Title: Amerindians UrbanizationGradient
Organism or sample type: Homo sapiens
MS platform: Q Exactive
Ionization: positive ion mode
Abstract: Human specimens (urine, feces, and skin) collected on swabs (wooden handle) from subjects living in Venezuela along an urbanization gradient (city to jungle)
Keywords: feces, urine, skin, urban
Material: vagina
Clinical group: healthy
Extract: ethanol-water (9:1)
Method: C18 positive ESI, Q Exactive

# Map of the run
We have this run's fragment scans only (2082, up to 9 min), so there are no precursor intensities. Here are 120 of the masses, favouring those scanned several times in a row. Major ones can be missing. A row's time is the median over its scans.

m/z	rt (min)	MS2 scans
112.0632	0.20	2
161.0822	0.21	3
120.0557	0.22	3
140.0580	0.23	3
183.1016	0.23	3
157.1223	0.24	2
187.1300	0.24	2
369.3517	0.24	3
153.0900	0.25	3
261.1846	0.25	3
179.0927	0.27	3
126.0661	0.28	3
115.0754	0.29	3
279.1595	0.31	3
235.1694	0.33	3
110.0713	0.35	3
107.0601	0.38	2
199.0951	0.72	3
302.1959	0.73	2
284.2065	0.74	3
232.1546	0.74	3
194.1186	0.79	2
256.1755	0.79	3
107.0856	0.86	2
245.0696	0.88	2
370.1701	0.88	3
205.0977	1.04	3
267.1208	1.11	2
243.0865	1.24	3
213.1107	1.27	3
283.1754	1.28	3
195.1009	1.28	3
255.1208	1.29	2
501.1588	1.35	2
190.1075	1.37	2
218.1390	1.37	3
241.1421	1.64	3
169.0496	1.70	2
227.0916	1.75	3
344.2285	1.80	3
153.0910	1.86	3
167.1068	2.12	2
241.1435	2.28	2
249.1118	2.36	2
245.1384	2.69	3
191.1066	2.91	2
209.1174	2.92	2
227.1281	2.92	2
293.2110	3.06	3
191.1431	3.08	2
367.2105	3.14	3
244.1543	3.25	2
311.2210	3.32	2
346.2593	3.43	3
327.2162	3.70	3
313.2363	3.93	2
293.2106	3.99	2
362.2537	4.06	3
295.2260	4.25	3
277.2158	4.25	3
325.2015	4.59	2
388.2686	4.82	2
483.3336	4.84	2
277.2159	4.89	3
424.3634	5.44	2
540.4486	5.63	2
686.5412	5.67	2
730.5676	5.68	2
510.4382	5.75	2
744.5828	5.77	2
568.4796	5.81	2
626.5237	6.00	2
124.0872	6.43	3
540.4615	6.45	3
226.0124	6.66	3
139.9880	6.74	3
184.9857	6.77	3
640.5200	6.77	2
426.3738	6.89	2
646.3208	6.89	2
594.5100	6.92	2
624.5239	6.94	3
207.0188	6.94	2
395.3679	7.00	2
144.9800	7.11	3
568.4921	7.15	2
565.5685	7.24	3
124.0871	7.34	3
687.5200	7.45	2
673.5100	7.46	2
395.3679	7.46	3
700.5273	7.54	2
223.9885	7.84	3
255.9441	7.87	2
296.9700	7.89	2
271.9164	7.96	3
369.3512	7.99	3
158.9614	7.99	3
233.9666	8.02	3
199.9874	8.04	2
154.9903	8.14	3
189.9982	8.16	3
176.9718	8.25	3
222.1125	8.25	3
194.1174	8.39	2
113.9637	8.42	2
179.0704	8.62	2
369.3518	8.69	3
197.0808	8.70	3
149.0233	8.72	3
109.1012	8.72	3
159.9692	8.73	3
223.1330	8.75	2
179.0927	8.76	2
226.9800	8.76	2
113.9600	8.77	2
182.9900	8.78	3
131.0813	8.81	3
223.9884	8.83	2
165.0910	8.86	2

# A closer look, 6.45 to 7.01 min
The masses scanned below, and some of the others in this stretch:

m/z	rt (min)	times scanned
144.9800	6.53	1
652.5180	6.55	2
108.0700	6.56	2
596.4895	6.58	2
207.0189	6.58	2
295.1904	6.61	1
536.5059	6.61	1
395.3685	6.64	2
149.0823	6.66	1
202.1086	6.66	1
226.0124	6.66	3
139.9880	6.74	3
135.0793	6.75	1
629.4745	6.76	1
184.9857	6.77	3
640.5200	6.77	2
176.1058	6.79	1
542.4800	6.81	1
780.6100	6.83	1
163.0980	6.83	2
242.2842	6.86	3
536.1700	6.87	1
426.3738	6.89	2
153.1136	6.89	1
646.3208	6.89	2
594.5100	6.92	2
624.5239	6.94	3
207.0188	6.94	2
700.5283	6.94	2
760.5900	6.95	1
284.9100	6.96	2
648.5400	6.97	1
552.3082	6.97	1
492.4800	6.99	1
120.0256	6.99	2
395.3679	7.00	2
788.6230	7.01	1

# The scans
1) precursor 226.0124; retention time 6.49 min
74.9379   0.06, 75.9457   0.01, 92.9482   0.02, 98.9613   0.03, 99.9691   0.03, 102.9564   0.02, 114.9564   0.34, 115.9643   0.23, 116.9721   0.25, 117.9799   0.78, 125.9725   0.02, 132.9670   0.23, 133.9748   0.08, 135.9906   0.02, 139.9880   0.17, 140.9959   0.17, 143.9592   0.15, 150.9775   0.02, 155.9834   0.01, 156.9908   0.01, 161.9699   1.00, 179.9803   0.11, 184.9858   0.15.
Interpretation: Likely inorganic or metal-containing ion. Estimated probability 0.80.

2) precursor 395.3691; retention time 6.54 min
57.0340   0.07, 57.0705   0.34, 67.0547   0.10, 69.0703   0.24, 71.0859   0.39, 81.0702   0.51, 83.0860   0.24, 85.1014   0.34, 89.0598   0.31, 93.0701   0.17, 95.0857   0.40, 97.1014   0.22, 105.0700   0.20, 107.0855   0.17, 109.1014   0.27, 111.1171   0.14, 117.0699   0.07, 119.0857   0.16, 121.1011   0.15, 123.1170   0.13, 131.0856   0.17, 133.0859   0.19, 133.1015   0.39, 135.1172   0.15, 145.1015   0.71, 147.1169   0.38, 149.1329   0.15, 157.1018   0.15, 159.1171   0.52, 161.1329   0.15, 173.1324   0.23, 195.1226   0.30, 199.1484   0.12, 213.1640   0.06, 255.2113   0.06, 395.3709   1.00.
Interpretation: Small ions: 173.1324 C13H17+, 161.1329 C12H17+, 159.1171 C12H15+, 157.1018 C12H13+, 149.1329 C11H17+, 147.1169 C11H15+, 145.1015 C11H13+, 135.1172 C10H15+, 133.1015 C10H13+, 131.0856 C10H11+, 123.1170 C9H15+, 119.0857 C9H11+, 117.0699 C9H9+, 111.1171 C8H15+, 109.1014 C8H13+, 107.0855 C8H11+, 105.0700 C8H9+, 97.1014 C7H13+, 95.0857 C7H11+, 93.0701 C7H9+, 89.0598 C4H9O2+, 85.1014 C6H13+, 83.0860 C6H11+, 81.0702 C6H9+, 71.0859 C5H11+, 69.0703 C5H9+, 67.0547 C5H7+, 57.0705 C4H9+, 57.0340 C3H5O+. Commonly read as 89.0598 (polyethylene glycol unit), though other structures fit.

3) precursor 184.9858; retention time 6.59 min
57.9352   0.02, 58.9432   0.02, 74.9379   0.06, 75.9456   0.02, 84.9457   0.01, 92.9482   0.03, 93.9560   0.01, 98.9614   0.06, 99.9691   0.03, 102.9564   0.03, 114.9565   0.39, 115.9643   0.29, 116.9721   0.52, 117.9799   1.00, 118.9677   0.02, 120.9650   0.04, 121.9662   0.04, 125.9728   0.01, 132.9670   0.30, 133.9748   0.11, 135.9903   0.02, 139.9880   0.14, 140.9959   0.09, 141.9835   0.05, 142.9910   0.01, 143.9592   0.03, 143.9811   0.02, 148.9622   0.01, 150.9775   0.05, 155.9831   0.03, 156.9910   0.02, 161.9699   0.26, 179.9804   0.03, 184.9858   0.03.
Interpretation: Likely inorganic or metal-containing ion. Estimated probability 0.80.

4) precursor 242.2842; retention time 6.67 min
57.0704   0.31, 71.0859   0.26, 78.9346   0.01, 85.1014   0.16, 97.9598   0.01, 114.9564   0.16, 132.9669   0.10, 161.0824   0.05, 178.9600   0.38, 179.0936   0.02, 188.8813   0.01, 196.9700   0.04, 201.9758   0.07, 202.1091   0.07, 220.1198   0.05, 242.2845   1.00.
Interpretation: Ion formula C16H36N+; adduct and structure open.

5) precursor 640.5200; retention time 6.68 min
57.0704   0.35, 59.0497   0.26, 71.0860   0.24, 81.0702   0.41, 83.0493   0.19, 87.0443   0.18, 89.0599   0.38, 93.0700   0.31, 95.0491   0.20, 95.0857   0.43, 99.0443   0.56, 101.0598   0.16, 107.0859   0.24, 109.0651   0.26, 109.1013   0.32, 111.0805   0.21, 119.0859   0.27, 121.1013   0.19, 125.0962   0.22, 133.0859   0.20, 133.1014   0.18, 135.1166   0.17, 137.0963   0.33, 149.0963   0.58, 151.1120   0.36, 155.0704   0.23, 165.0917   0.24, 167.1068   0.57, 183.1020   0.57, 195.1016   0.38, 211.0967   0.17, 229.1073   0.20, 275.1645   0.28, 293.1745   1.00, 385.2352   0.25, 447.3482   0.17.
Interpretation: Small ions: 165.0917 C10H13O2+, 155.0704 C8H11O3+, 151.1120 C10H15O+, 149.0963 C10H13O+, 137.0963 C9H13O+, 135.1166 C10H15+, 133.1014 C10H13+, 125.0962 C8H13O+, 119.0859 C9H11+, 109.1013 C8H13+, 109.0651 C7H9O+, 107.0859 C8H11+, 101.0598 C5H9O2+, 99.0443 C5H7O2+, 95.0857 C7H11+, 93.0700 C7H9+, 89.0599 C4H9O2+, 87.0443 C4H7O2+, 83.0493 C5H7O+, 81.0702 C6H9+, 71.0860 C5H11+, 59.0497 C3H7O+, 57.0704 C4H9+. Commonly read as 89.0599 (polyethylene glycol unit), though other structures fit.

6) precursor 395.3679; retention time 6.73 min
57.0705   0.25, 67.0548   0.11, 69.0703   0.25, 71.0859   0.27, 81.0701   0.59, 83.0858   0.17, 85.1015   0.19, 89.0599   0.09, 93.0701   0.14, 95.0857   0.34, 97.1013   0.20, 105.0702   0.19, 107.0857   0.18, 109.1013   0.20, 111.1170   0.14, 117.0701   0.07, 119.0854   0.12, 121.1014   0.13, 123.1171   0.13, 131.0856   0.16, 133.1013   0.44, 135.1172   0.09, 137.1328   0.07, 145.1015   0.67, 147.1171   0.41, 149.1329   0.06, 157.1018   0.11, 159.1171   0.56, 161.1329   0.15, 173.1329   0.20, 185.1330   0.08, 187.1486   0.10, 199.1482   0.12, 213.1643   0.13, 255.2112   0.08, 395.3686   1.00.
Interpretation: Ion C29H47+, likely [M+H-2H2O]+ of C29H50O2; structure open. Estimated probability 0.86.
Peak assignments:
  57.0705 C4H9+
  67.0548 C5H7+
  69.0703 C5H9+
  71.0859 C5H11+
  81.0701 C6H9+
  83.0858 C6H11+
  85.1015 C6H13+
  93.0701 C7H9+
  95.0857 C7H11+
  97.1013 C7H13+
  105.0702 C8H9+
  107.0857 C8H11+
  109.1013 C8H13+
  111.1170 C8H15+
  117.0701 C9H9+
  119.0854 C9H11+
  123.1171 C9H15+
  131.0856 C10H11+
  133.1013 C10H13+
  135.1172 C10H15+
  137.1328 C10H17+
  145.1015 C11H13+
  147.1171 C11H15+
  149.1329 C11H17+
  157.1018 C12H13+
  159.1171 C12H15+
  161.1329 C12H17+
  173.1329 C13H17+
  185.1330 C14H17+
  187.1486 C14H19+
  199.1482 C15H19+ loss of C14H28
  213.1643 C16H21+ loss of C13H26
  255.2112 C19H27+ loss of C10H20
  395.3686 C29H47+ precursor

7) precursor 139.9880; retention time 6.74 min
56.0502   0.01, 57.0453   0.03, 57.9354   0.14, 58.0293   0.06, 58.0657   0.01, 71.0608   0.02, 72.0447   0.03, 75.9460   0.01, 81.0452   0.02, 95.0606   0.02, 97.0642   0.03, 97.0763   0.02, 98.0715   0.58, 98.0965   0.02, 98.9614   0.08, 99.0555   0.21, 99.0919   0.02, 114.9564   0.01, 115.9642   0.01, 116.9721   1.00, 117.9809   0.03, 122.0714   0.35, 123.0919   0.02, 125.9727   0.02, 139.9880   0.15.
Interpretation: Likely inorganic or metal-containing ion. This scan alone may not settle the call. Estimated probability 0.78.

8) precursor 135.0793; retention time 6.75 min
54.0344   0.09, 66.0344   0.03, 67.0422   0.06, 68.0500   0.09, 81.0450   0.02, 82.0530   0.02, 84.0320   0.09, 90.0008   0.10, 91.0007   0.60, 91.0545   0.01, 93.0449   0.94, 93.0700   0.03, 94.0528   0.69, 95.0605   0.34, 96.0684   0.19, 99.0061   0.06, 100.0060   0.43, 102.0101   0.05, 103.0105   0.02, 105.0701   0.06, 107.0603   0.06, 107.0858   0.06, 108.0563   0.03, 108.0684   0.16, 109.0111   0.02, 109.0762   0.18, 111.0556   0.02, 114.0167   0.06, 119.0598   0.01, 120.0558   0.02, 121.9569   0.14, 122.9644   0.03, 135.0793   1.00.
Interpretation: Precursor loses HCN to 108.0684. Small ions: 107.0858 C8H11+, 107.0603 C6H7N2+, 105.0701 C8H9+, 95.0605 C5H7N2+, 93.0449 C5H5N2+, 68.0500 C4H6N+.

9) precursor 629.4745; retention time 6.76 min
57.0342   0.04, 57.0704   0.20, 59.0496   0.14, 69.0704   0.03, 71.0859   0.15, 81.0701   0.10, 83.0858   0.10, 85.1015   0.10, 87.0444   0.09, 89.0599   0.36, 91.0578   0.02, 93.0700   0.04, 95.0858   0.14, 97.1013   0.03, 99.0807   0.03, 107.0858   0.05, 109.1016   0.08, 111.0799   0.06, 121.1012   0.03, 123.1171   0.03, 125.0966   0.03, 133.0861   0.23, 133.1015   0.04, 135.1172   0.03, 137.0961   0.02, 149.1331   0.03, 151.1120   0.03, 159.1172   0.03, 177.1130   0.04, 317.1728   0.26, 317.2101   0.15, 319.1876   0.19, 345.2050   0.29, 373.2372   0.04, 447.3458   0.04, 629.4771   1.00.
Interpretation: Ion formula probably C37H66NaO6+.
Peak assignments:
  57.0342 C3H5O+
  57.0704 C4H9+
  59.0496 C3H7O+
  69.0704 C5H9+
  71.0859 C5H11+
  81.0701 C6H9+
  83.0858 C6H11+
  85.1015 C6H13+
  87.0444 C4H7O2+
  93.0700 C7H9+
  95.0858 C7H11+
  97.1013 C7H13+
  99.0807 C6H11O+
  107.0858 C8H11+
  109.1016 C8H13+
  111.0799 C7H11O+
  123.1171 C9H15+
  125.0966 C8H13O+
  133.1015 C10H13+
  135.1172 C10H15+
  137.0961 C9H13O+
  149.1331 C11H17+
  151.1120 C10H15O+
  159.1172 C12H15+
  317.1728 C17H26NaO4+
  319.1876 C17H28NaO4+
  373.2372 C21H34NaO4+
  629.4771 C37H66NaO6+ precursor

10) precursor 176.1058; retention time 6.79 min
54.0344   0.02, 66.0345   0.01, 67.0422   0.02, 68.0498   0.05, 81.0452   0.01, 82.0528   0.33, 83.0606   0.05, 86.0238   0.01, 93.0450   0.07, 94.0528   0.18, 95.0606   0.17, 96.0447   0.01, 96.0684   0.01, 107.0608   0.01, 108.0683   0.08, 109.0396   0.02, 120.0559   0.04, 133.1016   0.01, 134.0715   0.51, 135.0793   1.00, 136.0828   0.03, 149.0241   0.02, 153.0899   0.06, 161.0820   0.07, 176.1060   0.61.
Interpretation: Unassigned.

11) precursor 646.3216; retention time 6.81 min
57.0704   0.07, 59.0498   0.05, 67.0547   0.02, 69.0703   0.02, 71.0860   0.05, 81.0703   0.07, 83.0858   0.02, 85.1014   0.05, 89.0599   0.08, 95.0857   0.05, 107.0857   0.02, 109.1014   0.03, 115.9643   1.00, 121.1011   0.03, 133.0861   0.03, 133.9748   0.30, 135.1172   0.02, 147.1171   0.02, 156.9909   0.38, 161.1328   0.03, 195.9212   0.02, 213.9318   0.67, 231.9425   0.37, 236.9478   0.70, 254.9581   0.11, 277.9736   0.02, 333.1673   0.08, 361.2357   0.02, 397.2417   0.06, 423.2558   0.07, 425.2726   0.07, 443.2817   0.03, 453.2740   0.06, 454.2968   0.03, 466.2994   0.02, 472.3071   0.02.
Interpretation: Small ions: 95.0857 C7H11+, 89.0599 C4H9O2+, 85.1014 C6H13+, 81.0703 C6H9+, 71.0860 C5H11+, 59.0498 C3H7O+, 57.0704 C4H9+.

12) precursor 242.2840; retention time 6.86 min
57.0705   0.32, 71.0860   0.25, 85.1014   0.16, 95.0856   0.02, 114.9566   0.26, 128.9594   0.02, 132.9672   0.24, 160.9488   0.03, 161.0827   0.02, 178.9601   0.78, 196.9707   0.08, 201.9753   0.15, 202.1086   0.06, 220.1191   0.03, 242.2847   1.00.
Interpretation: Ion formula C16H36N+; adduct and structure open.

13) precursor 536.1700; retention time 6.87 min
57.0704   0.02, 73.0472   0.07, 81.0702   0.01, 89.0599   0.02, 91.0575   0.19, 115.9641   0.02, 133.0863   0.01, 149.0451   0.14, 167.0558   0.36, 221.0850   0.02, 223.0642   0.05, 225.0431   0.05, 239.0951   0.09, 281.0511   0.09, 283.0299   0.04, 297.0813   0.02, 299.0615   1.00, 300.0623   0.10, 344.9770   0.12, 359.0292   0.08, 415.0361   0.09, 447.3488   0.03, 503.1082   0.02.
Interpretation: Likely siloxane background ion. Estimated probability 0.95.

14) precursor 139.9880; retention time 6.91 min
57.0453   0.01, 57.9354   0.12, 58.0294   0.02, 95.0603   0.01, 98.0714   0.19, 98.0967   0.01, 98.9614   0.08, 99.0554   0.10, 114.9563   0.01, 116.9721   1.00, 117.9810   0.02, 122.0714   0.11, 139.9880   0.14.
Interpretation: Likely inorganic or metal-containing ion. Estimated probability 0.80.

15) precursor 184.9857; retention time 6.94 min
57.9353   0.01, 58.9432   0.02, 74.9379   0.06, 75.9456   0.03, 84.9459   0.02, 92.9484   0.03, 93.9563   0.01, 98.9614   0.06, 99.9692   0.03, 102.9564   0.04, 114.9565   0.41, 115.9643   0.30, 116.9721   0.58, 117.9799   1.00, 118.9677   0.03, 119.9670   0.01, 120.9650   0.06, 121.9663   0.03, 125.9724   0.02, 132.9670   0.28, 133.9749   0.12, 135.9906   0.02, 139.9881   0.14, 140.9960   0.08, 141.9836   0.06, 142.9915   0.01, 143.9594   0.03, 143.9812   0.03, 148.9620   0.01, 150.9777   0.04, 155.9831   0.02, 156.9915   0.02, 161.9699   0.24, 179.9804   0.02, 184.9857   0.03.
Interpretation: Likely inorganic or metal-containing ion. Estimated probability 0.80.

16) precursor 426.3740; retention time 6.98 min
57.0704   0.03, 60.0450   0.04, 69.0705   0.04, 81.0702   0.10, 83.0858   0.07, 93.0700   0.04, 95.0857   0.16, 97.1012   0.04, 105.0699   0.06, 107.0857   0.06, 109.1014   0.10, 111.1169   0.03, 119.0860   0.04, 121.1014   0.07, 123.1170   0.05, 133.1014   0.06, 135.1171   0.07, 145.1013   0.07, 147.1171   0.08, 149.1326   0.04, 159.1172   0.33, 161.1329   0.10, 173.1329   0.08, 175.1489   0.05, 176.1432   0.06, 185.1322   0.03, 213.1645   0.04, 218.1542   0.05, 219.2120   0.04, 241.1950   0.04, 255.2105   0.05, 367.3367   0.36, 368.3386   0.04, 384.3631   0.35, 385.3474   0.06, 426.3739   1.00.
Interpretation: Ion formula probably C29H48NO+. Estimated probability 0.76.
Peak assignments:
  57.0704 C4H9+
  60.0450 C2H6NO+
  69.0705 C5H9+
  81.0702 C6H9+
  83.0858 C6H11+
  93.0700 C7H9+
  95.0857 C7H11+
  97.1012 C7H13+
  105.0699 C8H9+
  107.0857 C8H11+
  109.1014 C8H13+
  111.1169 C8H15+
  119.0860 C9H11+
  123.1170 C9H15+
  133.1014 C10H13+
  135.1171 C10H15+
  145.1013 C11H13+
  147.1171 C11H15+
  149.1326 C11H17+
  159.1172 C12H15+
  161.1329 C12H17+
  173.1329 C13H17+
  175.1489 C13H19+
  176.1432 C12H18N+
  185.1322 C14H17+
  213.1645 C16H21+
  218.1542 C14H20NO+
  219.2120 C16H27+
  241.1950 C18H25+ loss of C11H23NO
  255.2105 C19H27+ loss of C10H21NO
  367.3367 C27H43+ loss of C2H5NO
  384.3631 C27H46N+ loss of C2H2O
  385.3474 C27H45O+ loss of C2H3N
  426.3739 C29H48NO+ precursor
Chance of each structure:
  CC(=O)NC1CCC2(C)C(=CC=C3C2CCC2(C)C3CCC2C(C)CCCC(C)C)C1 as [M+H]+ 7%
  CC(=O)NC1CC2C3CCC(C(C)CCCC(C)C)C3(C)CCC2C2(C)CCC(O)CC12O as [M+H-2H2O]+ 4%
  not listed 89%

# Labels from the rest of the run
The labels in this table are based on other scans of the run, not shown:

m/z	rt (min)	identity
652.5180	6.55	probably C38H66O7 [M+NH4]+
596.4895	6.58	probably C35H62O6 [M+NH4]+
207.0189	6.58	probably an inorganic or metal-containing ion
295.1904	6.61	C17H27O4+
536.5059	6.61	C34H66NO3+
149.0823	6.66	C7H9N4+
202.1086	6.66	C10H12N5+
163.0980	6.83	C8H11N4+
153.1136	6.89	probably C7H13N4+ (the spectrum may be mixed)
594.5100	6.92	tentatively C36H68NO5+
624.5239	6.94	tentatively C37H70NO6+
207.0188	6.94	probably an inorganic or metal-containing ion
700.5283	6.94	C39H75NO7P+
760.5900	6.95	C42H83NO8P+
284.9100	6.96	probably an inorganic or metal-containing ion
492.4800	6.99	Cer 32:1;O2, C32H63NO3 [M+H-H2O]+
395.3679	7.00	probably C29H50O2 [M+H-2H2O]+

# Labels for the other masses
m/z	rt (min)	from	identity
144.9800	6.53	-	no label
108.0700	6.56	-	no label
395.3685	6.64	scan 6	probably C29H50O2 [M+H-2H2O]+
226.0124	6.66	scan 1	probably an inorganic or metal-containing ion
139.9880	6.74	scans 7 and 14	probably an inorganic or metal-containing ion
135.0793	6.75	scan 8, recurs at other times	no label (perhaps background, or a peak's tail)
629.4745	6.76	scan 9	tentatively C37H66NaO6+
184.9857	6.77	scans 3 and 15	probably an inorganic or metal-containing ion
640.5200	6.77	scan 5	no label
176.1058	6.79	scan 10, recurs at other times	no label (perhaps background, or a peak's tail)
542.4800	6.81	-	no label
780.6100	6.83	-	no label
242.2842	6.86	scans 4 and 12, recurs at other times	probably C16H36N+ (perhaps background, or a peak's tail)
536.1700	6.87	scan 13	probably a siloxane background ion
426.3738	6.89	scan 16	tentatively C29H48NO+
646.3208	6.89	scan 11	no label
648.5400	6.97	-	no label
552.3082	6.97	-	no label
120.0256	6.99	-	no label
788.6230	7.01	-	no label